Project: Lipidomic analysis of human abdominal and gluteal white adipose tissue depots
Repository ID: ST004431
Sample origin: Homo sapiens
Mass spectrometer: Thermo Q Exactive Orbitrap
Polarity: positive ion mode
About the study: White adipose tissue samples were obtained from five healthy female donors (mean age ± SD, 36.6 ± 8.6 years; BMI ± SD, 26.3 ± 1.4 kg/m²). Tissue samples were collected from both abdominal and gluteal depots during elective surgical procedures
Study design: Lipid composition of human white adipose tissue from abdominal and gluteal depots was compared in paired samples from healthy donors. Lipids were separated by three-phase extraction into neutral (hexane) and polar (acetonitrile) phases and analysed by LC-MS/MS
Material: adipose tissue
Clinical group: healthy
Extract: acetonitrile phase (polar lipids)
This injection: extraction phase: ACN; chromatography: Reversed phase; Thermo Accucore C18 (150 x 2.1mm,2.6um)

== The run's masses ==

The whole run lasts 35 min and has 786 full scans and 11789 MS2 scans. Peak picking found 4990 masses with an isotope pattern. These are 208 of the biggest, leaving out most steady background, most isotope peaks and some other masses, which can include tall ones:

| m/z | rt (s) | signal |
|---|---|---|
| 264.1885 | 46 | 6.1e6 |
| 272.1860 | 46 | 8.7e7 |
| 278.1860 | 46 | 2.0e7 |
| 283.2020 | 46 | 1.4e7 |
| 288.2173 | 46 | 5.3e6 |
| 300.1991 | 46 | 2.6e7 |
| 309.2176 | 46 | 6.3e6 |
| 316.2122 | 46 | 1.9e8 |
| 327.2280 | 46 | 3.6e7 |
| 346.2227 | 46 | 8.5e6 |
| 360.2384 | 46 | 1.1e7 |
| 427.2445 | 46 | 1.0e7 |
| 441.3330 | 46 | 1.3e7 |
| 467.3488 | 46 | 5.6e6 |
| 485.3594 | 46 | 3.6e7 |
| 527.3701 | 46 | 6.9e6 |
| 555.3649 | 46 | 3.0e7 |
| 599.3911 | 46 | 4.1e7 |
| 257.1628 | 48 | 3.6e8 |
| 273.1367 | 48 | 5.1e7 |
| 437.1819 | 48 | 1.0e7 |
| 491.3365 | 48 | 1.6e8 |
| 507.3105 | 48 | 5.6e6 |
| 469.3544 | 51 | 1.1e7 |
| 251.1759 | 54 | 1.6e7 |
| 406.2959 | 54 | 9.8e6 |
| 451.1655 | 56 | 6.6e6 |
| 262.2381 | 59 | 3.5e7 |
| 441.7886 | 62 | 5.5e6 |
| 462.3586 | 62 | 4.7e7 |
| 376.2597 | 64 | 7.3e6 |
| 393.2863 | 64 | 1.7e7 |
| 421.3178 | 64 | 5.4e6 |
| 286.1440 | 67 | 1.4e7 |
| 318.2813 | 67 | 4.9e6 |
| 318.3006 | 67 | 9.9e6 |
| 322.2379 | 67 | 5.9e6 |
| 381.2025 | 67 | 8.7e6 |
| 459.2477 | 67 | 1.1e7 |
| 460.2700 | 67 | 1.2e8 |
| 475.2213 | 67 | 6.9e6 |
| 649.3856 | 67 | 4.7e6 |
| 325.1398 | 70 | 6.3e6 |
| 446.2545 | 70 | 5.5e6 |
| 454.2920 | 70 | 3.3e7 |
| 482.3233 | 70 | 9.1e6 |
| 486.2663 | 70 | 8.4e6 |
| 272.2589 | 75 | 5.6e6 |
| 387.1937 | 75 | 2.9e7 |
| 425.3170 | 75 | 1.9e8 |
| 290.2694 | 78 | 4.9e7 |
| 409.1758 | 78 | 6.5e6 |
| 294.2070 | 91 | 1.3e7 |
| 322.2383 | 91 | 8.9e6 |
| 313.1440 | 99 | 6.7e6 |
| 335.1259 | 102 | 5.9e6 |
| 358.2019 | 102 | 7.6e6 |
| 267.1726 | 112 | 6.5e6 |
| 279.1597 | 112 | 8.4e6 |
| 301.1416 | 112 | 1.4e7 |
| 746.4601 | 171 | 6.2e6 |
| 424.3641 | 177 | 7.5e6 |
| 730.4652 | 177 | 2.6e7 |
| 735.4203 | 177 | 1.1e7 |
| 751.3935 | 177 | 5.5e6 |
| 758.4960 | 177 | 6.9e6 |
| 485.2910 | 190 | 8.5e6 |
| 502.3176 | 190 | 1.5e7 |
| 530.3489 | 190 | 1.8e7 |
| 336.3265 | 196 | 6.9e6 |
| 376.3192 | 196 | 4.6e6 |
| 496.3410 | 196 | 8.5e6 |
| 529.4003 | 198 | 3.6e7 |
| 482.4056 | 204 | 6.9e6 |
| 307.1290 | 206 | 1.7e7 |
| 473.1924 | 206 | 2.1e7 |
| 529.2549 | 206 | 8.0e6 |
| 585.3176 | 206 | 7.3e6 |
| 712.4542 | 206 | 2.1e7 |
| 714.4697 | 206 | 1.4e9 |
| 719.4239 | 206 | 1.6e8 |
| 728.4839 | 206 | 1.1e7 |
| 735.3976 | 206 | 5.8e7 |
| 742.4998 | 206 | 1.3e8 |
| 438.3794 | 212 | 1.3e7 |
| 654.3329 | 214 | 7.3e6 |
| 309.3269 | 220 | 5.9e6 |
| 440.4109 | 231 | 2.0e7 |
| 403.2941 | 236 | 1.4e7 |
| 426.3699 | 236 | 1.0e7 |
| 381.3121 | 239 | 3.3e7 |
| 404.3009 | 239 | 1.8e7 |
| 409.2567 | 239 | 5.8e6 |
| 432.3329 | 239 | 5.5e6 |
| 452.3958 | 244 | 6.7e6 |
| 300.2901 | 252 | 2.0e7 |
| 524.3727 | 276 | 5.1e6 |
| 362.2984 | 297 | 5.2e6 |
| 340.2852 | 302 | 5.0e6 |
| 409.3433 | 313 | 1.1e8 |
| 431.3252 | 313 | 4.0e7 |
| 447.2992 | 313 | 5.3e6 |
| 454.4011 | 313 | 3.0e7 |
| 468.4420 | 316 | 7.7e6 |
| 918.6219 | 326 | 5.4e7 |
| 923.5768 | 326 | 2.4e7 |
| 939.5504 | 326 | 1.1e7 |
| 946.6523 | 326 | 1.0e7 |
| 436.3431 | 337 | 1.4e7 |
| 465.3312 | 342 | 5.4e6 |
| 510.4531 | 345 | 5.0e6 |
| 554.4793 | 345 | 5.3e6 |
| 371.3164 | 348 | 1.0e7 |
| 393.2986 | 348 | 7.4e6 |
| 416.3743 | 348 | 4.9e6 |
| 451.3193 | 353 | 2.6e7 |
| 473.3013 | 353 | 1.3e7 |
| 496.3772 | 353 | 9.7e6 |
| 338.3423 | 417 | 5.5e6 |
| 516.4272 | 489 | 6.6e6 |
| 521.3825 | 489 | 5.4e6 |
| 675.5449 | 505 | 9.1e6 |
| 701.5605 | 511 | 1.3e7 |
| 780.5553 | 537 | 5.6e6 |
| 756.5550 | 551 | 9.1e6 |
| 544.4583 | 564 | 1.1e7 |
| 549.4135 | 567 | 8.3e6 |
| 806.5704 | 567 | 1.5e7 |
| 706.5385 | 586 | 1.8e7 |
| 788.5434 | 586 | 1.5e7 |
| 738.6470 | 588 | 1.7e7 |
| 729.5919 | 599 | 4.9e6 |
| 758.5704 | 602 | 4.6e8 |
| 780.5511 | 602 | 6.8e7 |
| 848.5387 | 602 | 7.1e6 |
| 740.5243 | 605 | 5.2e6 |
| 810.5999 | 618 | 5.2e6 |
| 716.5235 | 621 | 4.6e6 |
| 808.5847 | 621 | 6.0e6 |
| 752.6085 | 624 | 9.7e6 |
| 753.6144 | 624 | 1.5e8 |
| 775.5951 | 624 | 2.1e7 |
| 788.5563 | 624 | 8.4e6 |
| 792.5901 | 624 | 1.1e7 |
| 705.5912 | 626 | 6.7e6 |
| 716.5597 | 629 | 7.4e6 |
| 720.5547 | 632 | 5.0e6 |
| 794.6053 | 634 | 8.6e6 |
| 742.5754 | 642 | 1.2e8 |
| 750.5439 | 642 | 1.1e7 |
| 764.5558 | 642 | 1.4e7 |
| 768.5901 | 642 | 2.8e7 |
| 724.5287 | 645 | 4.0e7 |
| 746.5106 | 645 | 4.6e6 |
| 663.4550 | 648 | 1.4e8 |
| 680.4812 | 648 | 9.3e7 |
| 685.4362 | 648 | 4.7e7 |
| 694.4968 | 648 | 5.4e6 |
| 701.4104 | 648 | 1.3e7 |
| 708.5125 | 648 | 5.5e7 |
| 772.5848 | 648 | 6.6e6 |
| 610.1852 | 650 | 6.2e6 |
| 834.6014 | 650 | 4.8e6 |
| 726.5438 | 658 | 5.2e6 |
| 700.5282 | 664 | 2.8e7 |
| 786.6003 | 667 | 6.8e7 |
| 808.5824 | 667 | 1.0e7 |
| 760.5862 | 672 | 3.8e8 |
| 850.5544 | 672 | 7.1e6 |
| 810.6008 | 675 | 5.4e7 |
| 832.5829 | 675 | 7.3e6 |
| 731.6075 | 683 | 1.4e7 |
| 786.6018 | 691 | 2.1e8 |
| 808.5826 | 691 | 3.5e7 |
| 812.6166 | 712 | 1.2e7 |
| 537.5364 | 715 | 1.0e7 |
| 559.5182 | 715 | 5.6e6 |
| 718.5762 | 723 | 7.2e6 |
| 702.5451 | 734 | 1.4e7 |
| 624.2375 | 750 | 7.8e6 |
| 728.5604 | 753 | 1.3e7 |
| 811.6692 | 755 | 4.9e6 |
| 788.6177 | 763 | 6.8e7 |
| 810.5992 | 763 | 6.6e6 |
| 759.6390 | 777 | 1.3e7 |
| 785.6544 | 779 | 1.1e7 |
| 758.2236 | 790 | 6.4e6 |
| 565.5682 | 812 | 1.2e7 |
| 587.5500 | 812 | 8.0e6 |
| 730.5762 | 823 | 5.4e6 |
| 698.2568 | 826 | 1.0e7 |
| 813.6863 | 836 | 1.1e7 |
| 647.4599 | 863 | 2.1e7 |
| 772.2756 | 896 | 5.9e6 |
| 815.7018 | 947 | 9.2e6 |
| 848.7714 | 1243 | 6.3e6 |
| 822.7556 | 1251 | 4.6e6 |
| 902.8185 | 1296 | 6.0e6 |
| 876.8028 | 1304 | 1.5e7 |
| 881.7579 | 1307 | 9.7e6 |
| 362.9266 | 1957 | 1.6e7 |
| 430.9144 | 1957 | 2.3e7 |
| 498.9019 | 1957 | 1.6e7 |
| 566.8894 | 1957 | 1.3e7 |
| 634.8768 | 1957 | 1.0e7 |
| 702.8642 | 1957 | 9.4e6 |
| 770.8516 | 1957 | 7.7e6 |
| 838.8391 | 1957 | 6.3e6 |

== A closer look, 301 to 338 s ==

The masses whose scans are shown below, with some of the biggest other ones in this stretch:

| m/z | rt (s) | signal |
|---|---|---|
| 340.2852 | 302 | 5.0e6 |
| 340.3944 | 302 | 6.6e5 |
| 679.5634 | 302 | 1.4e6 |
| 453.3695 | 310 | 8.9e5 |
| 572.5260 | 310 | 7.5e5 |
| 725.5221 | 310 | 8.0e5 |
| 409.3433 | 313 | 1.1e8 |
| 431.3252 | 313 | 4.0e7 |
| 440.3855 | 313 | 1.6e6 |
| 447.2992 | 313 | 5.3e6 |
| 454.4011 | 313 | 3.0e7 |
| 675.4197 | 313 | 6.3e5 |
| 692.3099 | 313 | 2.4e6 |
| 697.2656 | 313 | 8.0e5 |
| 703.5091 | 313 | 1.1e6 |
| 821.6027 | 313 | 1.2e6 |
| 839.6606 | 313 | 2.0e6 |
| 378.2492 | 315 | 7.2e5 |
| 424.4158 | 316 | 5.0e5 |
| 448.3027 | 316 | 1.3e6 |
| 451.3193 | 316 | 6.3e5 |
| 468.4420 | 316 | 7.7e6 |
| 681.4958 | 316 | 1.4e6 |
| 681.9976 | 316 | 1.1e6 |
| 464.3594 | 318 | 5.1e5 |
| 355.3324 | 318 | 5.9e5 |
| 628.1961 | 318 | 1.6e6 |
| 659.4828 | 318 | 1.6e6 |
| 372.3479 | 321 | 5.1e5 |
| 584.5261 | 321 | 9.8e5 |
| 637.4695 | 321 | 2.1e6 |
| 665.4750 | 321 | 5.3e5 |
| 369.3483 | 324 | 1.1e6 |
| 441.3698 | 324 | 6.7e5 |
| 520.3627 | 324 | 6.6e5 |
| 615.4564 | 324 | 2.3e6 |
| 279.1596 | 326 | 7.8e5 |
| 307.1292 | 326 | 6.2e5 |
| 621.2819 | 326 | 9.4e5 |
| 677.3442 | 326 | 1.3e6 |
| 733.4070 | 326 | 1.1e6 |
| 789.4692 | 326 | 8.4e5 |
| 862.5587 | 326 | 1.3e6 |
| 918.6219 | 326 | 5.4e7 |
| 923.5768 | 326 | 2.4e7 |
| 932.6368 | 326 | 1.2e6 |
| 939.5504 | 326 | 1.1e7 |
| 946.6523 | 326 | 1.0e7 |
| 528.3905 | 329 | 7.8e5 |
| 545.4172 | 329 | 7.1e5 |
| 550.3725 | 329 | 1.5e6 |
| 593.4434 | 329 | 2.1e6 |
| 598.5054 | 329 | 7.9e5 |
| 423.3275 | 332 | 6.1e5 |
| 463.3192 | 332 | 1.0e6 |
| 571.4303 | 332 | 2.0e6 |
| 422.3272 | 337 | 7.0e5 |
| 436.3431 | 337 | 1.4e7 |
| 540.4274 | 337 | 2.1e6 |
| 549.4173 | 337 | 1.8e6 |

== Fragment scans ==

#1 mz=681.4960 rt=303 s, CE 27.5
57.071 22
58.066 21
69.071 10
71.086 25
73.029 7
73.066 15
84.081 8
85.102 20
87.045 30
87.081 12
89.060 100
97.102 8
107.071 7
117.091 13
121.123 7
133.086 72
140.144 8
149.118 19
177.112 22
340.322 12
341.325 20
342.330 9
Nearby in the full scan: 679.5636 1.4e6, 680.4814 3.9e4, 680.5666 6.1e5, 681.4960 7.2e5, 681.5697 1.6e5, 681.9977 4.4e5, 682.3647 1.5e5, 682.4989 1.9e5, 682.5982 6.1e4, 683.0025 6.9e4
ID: By mass alone: 149.118 C7H17O3+, 140.144 C9H18N+, 133.086 C6H13O3+, 117.091 C6H13O2+, 107.071 C4H11O3+, 97.102 C7H13+, 89.060 C4H9O2+, 87.081 C5H11O+, 87.045 C4H7O2+, 85.102 C6H13+, 84.081 C5H10N+, 73.066 C4H9O+, 73.029 C3H5O2+, 71.086 C5H11+, 69.071 C5H9+. Commonly read as 133.086 (polyethylene glycol unit), 89.060 (polyethylene glycol unit), though other structures fit.

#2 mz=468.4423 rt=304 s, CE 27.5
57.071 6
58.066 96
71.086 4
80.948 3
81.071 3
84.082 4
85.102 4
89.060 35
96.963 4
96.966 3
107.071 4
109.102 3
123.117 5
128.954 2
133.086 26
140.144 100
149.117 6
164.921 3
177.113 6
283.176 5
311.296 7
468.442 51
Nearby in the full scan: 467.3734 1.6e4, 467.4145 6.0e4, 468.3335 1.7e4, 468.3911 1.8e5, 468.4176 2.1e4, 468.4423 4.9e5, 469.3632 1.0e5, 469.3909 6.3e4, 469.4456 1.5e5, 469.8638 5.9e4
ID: C29H58NO3+; most likely C29H57NO3 as [M+H]+. No structure assigned. (p = 0.76).
Peak formulas, by exact mass: 468.442 precursor; 311.296 C20H39O2+ loss of C9H19NO; 149.117 C7H17O3+; 140.144 C9H18N+; 123.117 C9H15+; 85.102 C6H13+; 71.086 C5H11+; 58.066 C3H8N+; 57.071 C4H9+

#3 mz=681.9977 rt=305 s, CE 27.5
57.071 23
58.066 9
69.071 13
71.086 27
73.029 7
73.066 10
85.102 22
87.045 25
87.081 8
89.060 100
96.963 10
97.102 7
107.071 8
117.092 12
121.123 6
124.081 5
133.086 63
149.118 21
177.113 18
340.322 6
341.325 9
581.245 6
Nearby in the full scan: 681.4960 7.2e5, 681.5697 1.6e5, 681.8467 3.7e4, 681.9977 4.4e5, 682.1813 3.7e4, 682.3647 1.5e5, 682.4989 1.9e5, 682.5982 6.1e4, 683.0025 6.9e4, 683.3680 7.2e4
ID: By mass alone: 149.118 C7H17O3+, 133.086 C6H13O3+, 117.092 C6H13O2+, 107.071 C4H11O3+, 97.102 C7H13+, 89.060 C4H9O2+, 87.081 C5H11O+, 87.045 C4H7O2+, 85.102 C6H13+, 73.066 C4H9O+, 73.029 C3H5O2+, 71.086 C5H11+, 69.071 C5H9+. Commonly read as 133.086 (polyethylene glycol unit), 89.060 (polyethylene glycol unit), though other structures fit.

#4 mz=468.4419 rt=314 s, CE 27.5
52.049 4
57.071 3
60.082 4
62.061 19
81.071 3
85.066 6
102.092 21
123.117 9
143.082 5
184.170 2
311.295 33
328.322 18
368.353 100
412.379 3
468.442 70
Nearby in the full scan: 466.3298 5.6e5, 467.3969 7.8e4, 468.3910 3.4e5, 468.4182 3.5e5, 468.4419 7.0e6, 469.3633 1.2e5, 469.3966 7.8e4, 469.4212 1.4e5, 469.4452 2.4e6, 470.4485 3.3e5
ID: Likely CCCCCCCCCCCCCCCCCC(=O)OCCN1C(C)(C)CC(O)CC1(C)C or a close isomer (C29H57NO3, [M+H]+). (p = 0.71).
Peak formulas, by exact mass: 468.442 precursor; 368.353 C23H46NO2+ loss of C6H12O; 328.322 C20H42NO2+ loss of C9H16O; 311.295 C20H39O2+ loss of C9H19NO; 123.117 C9H15+; 102.092 C5H12NO+; 85.066 C5H9O+; 62.061 C2H8NO+

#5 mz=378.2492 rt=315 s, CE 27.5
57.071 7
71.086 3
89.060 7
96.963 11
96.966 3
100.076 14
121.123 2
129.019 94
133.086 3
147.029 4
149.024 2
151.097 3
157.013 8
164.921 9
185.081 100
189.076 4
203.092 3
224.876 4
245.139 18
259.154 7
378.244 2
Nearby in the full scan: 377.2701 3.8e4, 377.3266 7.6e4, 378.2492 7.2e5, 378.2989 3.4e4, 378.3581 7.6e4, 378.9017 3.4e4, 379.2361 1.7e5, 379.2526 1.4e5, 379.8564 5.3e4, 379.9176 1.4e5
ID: Likely Tributyl citrate, CCCCOC(=O)CC(O)(CC(=O)OCCCC)C(=O)OCCCC (C18H32O7, [M+NH4]+). (p = 0.71).
Peak formulas, by exact mass: 259.154 C13H23O5+ loss of C5H13NO2; 245.139 C12H21O5+ from *C(O)(CC(=O)OCCCC)C(=O)OCCCC; 185.081 C9H13O4+; 157.013 C6H5O5+; 129.019 C5H5O4+; 89.060 C4H9O2+; 57.071 C4H9+ from *CCCC
Possible structures for C18H32O7 [M+NH4]+ (probability): Tributyl citrate, CCCCOC(=O)CC(O)(CC(=O)OCCCC)C(=O)OCCCC (0.71); tris(2-methylpropyl) 2-hydroxypropane-1,2,3-tricarboxylate, CC(C)COC(=O)CC(O)(CC(=O)OCC(C)C)C(=O)OCC(C)C (0.05); dibutyl 2-(1-butylperoxyethenyl)-2-hydroxybutanedioate, C=C(OOCCCC)C(O)(CC(=O)OCCCC)C(=O)OCCCC (0.03); something else (0.21)

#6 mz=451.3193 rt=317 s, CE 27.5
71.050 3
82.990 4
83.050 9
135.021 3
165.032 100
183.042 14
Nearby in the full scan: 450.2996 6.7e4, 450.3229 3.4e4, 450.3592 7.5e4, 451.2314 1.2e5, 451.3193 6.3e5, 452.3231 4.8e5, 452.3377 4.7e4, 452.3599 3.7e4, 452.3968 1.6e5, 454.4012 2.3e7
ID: By mass alone: 83.050 C5H7O+.

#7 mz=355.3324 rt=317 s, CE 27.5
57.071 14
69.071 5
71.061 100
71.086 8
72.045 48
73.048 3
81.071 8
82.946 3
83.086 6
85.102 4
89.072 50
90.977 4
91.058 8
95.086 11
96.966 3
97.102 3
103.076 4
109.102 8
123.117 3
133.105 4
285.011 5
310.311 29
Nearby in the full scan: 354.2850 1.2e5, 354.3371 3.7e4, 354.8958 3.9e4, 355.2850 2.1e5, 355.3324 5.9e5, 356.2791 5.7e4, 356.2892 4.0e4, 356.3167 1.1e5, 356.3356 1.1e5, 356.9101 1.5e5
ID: C21H43N2O2+; most likely C21H42N2O2 as [M+H]+. No structure assigned. (p = 0.77).
Peak formulas, by exact mass: 310.311 C20H40NO+ loss of CH3NO; 109.102 C8H13+; 95.086 C7H11+; 89.072 C3H9N2O+; 85.102 C6H13+; 83.086 C6H11+; 81.071 C6H9+; 72.045 C3H6NO+; 71.086 C5H11+; 71.061 C3H7N2+; 69.071 C5H9+; 57.071 C4H9+

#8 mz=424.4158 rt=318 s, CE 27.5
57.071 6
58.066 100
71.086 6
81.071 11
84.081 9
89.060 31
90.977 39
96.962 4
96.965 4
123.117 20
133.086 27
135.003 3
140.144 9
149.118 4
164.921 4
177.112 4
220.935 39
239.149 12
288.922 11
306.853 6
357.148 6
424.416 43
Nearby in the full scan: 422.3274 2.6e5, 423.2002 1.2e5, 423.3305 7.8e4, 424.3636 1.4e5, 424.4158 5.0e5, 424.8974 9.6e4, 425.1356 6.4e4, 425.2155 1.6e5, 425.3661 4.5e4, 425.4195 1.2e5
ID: By mass alone: 140.144 C9H18N+, 133.086 C6H13O3+, 123.117 C9H15+, 89.060 C4H9O2+, 84.081 C5H10N+, 81.071 C6H9+, 71.086 C5H11+. Commonly read as 133.086 (polyethylene glycol unit), 89.060 (polyethylene glycol unit), though other structures fit.

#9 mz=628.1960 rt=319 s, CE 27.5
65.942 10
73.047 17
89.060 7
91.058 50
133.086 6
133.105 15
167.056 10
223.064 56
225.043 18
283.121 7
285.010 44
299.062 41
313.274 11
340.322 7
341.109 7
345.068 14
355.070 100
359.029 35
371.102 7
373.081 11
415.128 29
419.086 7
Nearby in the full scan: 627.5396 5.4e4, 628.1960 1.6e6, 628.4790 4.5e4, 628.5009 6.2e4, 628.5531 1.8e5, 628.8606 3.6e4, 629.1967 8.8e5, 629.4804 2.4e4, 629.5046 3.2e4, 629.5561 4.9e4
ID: Reads as siloxane background ion. (p = 0.95)

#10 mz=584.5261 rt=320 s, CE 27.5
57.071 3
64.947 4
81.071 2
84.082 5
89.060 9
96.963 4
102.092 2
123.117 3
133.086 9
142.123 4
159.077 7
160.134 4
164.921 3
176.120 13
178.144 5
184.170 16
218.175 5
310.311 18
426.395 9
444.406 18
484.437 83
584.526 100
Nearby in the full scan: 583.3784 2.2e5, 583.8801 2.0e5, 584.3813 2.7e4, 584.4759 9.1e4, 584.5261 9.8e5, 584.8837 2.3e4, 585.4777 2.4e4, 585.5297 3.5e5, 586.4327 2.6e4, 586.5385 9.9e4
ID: Tentative composition C35H70NO5+. (p = 0.86).
Peak formulas, by exact mass: 584.526 precursor; 484.437 C29H58NO4+ loss of C6H12O; 444.406 C26H54NO4+ loss of C9H16O; 426.395 C26H52NO3+ loss of C9H18O2; 310.311 C20H40NO+; 218.175 C11H24NO3+; 184.170 C11H22NO+; 178.144 C8H20NO3+; 176.120 C12H16O+•; 160.134 C8H18NO2+; 142.123 C8H16NO+; 84.082 C5H10N+

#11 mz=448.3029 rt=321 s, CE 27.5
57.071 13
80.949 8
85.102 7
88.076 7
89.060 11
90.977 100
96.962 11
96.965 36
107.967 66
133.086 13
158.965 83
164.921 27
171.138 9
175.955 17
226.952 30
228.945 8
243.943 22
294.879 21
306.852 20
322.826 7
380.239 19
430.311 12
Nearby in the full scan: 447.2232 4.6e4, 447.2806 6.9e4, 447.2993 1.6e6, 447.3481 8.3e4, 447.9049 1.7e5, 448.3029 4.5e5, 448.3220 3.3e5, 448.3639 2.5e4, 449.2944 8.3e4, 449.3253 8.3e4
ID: By mass alone: 171.138 C10H19O2+, 133.086 C6H13O3+, 89.060 C4H9O2+, 88.076 C4H10NO+, 85.102 C6H13+. The spectrum may be mixed.

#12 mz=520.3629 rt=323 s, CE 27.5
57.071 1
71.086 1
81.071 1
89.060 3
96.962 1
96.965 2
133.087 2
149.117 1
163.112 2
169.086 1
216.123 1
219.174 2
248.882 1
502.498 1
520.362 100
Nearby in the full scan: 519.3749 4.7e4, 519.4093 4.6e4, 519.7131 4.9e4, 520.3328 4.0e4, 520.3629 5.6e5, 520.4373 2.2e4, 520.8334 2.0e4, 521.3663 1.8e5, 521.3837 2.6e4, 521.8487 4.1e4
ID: Tentative composition C25H55KNO7+. This ion alone may not settle the call. (p = 0.72).
Peak formulas, by exact mass: 520.362 precursor; 216.123 C10H18NO4+; 169.086 C9H13O3+; 163.112 C11H15O+; 149.117 C7H17O3+; 81.071 C6H9+; 71.086 C5H11+; 57.071 C4H9+

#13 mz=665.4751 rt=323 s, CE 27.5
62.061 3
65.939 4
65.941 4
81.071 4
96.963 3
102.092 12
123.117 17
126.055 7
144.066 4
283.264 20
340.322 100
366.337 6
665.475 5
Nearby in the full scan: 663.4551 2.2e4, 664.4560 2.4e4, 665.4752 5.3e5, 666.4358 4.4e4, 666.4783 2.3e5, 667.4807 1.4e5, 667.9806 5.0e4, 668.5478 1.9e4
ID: By mass alone: 126.055 C6H8NO2+, 123.117 C9H15+, 102.092 C5H12NO+. Ranked ion formulas (unconfirmed): C37H65N2O8+ 0.33.

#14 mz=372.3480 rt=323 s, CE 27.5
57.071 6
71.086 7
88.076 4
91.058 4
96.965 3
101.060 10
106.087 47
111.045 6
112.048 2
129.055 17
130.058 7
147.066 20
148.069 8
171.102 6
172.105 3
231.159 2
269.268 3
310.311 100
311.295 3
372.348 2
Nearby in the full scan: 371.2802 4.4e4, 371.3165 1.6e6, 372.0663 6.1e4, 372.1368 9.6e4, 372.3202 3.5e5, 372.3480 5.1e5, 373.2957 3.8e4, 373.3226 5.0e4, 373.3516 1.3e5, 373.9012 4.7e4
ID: [M+H]+ of C22H45NO3; a weak lead is N-[2-(2-hydroxyethoxy)ethyl]octadecanamide, CCCCCCCCCCCCCCCCCC(=O)NCCOCCO or something close to it. (p = 0.50) The spectrum may be mixed.
Peak formulas, by exact mass: 372.348 precursor; 310.311 C20H40NO+ loss of C2H6O2; 171.102 C9H15O3+; 129.055 C6H9O3+; 111.045 C6H7O2+; 106.087 C4H12NO2+; 101.060 C5H9O2+; 88.076 C4H10NO+; 71.086 C5H11+; 57.071 C4H9+
Possible structures for C22H45NO3 [M+H]+ (probability): N-[2-(2-hydroxyethoxy)ethyl]octadecanamide, CCCCCCCCCCCCCCCCCC(=O)NCCOCCO (0.40); something else (0.60)

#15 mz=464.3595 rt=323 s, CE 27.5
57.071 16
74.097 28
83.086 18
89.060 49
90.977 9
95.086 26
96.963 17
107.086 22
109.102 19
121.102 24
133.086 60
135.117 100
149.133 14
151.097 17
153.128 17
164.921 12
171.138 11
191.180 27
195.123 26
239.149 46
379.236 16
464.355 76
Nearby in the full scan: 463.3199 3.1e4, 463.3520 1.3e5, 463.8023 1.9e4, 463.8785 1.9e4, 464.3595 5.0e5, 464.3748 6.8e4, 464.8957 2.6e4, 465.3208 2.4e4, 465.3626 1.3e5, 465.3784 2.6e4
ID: Ranked ion formulas (unconfirmed): C24H50NO7+ 0.83. Under C24H50NO7+: fragments: 239.149 C10H23O6+, 195.123 C8H19O5+, 191.180 C14H23+, 171.138 C10H19O2+, 153.128 C10H17O+, 151.097 C6H15O4+, 149.133 C11H17+, 135.117 C10H15+, 121.102 C9H13+, 109.102 C8H13+, 107.086 C8H11+, 95.086 C7H11+, 83.086 C6H11+, 57.071 C4H9+.

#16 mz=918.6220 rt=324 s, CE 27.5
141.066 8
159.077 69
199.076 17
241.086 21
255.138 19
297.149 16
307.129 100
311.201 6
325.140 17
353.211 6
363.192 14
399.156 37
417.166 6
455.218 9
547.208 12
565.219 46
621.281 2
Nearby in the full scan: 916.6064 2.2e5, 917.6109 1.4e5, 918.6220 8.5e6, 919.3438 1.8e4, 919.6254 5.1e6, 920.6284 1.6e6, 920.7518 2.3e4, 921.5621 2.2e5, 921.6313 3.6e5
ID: By mass alone: 159.077 C6H11N2O3+, 141.066 C6H9N2O2+.

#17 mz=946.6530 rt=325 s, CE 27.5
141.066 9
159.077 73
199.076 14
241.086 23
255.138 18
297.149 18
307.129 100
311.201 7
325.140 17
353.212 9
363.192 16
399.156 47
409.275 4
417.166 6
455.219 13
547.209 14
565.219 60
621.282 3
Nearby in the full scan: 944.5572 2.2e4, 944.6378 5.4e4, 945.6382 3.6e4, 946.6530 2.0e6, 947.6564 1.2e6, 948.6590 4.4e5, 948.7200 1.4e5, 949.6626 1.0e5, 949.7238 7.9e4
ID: By mass alone: 159.077 C6H11N2O3+, 141.066 C6H9N2O2+.

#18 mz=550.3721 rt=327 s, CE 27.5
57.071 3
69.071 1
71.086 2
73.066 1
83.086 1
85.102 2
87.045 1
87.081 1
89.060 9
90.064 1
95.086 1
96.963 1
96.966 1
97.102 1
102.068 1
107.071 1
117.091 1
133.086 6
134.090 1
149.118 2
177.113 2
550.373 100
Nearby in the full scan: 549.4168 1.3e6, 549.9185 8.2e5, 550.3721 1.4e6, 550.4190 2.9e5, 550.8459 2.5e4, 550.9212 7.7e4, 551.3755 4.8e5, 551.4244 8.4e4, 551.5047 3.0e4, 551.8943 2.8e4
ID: By mass alone: 149.118 C7H17O3+, 133.086 C6H13O3+, 117.091 C6H13O2+, 107.071 C4H11O3+, 97.102 C7H13+, 95.086 C7H11+, 89.060 C4H9O2+, 87.081 C5H11O+, 87.045 C4H7O2+, 85.102 C6H13+, 83.086 C6H11+, 73.066 C4H9O+, 71.086 C5H11+, 69.071 C5H9+. Commonly read as 133.086 (polyethylene glycol unit), 89.060 (polyethylene glycol unit), though other structures fit.

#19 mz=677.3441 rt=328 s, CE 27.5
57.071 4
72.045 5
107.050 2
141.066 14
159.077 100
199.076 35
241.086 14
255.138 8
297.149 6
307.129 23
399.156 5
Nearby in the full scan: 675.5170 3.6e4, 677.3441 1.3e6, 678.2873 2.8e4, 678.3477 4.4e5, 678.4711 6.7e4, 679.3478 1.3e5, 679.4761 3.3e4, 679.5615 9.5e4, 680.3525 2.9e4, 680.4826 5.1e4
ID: By mass alone: 159.077 C6H11N2O3+, 141.066 C6H9N2O2+. Ranked ion formulas (unconfirmed): C38H49N2O9+ 0.43.

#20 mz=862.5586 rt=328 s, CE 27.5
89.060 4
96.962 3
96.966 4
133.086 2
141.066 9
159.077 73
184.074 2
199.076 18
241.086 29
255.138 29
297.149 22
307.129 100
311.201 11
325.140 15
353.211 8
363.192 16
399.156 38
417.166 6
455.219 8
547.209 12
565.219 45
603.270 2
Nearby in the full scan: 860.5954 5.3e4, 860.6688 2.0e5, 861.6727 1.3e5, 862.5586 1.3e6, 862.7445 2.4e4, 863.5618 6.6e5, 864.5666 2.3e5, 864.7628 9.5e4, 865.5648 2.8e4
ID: By mass alone: 159.077 C6H11N2O3+, 141.066 C6H9N2O2+.

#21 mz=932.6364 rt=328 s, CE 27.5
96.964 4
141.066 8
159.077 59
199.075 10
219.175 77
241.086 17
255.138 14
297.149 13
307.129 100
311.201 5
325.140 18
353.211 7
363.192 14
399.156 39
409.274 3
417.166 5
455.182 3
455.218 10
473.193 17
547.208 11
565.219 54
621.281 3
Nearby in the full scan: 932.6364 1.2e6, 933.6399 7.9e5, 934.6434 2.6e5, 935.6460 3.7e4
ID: By mass alone: 159.077 C6H11N2O3+, 141.066 C6H9N2O2+.

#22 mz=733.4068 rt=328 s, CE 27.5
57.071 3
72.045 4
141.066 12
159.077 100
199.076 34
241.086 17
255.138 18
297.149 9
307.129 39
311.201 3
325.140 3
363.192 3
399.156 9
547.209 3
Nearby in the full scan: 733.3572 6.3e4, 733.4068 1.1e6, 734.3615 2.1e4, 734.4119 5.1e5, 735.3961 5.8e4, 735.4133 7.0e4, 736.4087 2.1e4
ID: By mass alone: 159.077 C6H11N2O3+, 141.066 C6H9N2O2+. Ranked ion formulas (unconfirmed): C42H57N2O9+ 0.34.

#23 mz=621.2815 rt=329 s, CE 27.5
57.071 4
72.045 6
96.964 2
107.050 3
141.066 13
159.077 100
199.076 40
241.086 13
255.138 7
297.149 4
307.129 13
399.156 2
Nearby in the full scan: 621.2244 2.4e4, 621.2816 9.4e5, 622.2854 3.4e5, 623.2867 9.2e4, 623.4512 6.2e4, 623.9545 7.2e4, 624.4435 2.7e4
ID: By mass alone: 159.077 C6H11N2O3+, 141.066 C6H9N2O2+, 72.045 C3H6NO+. Ranked ion formulas (unconfirmed): C34H41N2O9+ 0.43.

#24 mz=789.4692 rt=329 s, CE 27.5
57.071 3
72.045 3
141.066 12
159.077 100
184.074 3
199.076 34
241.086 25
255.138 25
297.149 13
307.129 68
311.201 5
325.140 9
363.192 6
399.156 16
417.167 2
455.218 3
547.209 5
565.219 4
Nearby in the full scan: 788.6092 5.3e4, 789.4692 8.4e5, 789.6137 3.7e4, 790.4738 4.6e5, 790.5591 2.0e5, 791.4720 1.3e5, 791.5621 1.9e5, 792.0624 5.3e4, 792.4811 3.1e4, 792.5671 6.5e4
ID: By mass alone: 159.077 C6H11N2O3+, 141.066 C6H9N2O2+.

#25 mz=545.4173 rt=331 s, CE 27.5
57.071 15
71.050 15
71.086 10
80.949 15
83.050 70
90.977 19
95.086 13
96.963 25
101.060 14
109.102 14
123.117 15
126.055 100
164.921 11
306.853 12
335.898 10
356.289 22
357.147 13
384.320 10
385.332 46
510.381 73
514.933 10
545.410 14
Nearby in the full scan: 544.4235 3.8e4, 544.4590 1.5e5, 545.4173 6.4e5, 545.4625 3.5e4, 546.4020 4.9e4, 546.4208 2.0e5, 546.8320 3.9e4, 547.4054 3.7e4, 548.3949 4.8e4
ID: Losses from the precursor: H2O + NH3 to 510.381. Ranked ion formulas (unconfirmed): C29H57N2O7+ 0.54. Under C29H57N2O7+: peaks explained: 510.381 C29H52NO6+, 385.332 C23H45O4+, 126.055 C6H8NO2+, 123.117 C9H15+, 109.102 C8H13+, 101.060 C5H9O2+, 95.086 C7H11+, 83.050 C5H7O+, 71.086 C5H11+, 71.050 C4H7O+, 57.071 C4H9+.

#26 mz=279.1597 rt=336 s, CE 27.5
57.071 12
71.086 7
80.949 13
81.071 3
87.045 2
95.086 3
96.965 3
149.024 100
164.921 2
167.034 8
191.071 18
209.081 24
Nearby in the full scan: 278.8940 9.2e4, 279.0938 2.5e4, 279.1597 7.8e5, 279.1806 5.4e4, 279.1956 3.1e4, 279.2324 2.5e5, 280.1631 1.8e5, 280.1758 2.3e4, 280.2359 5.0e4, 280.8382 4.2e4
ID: C16H23O4+; most likely C16H22O4 as [M+H]+. No structure assigned. (p = 0.97).
Peak formulas, by exact mass: 209.081 C11H13O4+ loss of C5H10; 191.071 C11H11O3+ loss of C5H12O; 167.034 C8H7O4+ loss of C8H16; 149.024 C8H5O3+ loss of C8H18O; 71.086 C5H11+; 57.071 C4H9+
Possible structures for C16H22O4 [M+H]+ (probability): 2-O-pentan-2-yl 1-O-propyl benzene-1,2-dicarboxylate, CCCOC(=O)c1ccccc1C(=O)OC(C)CCC (0.06); Dibutyl phthalate, CCCCOC(=O)c1ccccc1C(=O)OCCCC (0.04); Diisobutyl phthalate, CC(C)COC(=O)c1ccccc1C(=O)OCC(C)C (0.03); something else (0.87)

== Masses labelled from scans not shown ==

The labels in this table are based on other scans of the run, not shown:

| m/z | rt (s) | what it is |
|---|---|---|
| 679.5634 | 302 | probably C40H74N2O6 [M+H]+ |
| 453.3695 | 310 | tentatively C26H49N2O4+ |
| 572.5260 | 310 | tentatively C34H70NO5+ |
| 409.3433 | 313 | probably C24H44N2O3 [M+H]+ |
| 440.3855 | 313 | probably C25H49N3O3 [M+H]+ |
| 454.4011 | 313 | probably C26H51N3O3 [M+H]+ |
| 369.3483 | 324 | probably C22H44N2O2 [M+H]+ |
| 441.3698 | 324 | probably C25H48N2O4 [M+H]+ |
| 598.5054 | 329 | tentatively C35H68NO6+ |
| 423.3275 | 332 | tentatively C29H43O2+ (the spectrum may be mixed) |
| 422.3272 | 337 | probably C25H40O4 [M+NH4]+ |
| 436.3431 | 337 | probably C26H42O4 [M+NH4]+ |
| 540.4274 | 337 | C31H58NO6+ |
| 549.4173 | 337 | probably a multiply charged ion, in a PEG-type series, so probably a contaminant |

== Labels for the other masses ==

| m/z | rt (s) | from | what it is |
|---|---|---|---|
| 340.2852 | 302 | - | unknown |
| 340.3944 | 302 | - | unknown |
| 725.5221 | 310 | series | probably an ethoxylated polymer, in a series 44.026 Da apart in neutral mass |
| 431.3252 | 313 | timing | probably [M+Na]+ of the molecule that gives 409.3433 (C24H44N2O3) |
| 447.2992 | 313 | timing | probably [M+K]+ of the molecule that gives 409.3433 (C24H44N2O3) |
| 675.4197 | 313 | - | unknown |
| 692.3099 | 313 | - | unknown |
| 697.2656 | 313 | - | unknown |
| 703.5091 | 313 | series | probably an ethoxylated polymer, in a series 44.026 Da apart in neutral mass |
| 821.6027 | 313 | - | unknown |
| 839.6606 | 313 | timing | probably [2M+Na]+ of the molecule that gives 409.3433 (C24H44N2O3) |
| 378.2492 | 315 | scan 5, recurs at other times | likely Tributyl citrate, C18H32O7 [M+NH4]+, usually a lab contaminant (perhaps background, or a peak's tail) |
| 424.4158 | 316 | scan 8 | unknown |
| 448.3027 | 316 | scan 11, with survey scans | probably an isotope peak of 447.2992 |
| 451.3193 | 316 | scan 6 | unknown |
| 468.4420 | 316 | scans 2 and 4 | likely CCCCCCCCCCCCCCCCCC(=O)OCCN1C(C)(C)CC(O)CC1(C)C or an isomer, C29H57NO3 [M+H]+, usually a lab contaminant |
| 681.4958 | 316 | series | probably an ethoxylated polymer, in a series 44.026 Da apart in neutral mass |
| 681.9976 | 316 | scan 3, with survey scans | probably an isotope peak of 681.4958 |
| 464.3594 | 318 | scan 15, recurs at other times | unknown (perhaps background, or a peak's tail) |
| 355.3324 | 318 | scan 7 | probably C21H42N2O2 [M+H]+ |
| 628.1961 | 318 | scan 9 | probably a siloxane background ion |
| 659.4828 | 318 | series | probably an ethoxylated polymer, in a series 44.026 Da apart in neutral mass |
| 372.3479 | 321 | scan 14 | tentatively N-[2-(2-hydroxyethoxy)ethyl]octadecanamide or an isomer, C22H45NO3 [M+H]+ (the spectrum may be mixed) |
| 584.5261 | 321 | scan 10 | tentatively C35H70NO5+ |
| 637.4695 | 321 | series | probably an ethoxylated polymer, in a series 44.026 Da apart in neutral mass |
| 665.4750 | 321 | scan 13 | unknown |
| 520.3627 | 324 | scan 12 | tentatively C25H55KNO7+ |
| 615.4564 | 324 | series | probably an ethoxylated polymer, in a series 44.026 Da apart in neutral mass |
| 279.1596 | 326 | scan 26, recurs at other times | probably C16H22O4 [M+H]+ (perhaps background, or a peak's tail) |
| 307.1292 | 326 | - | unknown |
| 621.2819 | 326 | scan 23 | unknown |
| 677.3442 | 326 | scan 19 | unknown |
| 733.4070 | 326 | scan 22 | unknown |
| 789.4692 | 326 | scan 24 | unknown |
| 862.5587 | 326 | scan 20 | unknown |
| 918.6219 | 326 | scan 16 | unknown |
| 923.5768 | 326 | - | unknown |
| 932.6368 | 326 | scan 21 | unknown |
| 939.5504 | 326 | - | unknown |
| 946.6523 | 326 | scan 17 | unknown |
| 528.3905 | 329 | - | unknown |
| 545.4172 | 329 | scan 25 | unknown |
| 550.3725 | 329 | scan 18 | unknown |
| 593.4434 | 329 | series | probably an ethoxylated polymer, in a series 44.026 Da apart in neutral mass |
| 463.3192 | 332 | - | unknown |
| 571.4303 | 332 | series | probably an ethoxylated polymer, in a series 44.026 Da apart in neutral mass |

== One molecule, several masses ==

- At 313 s, 4 masses probably come from one molecule, C24H44N2O3: 409.3433 [M+H]+, 431.3252 [M+Na]+, 447.2992 [M+K]+ and 839.6606 [2M+Na]+.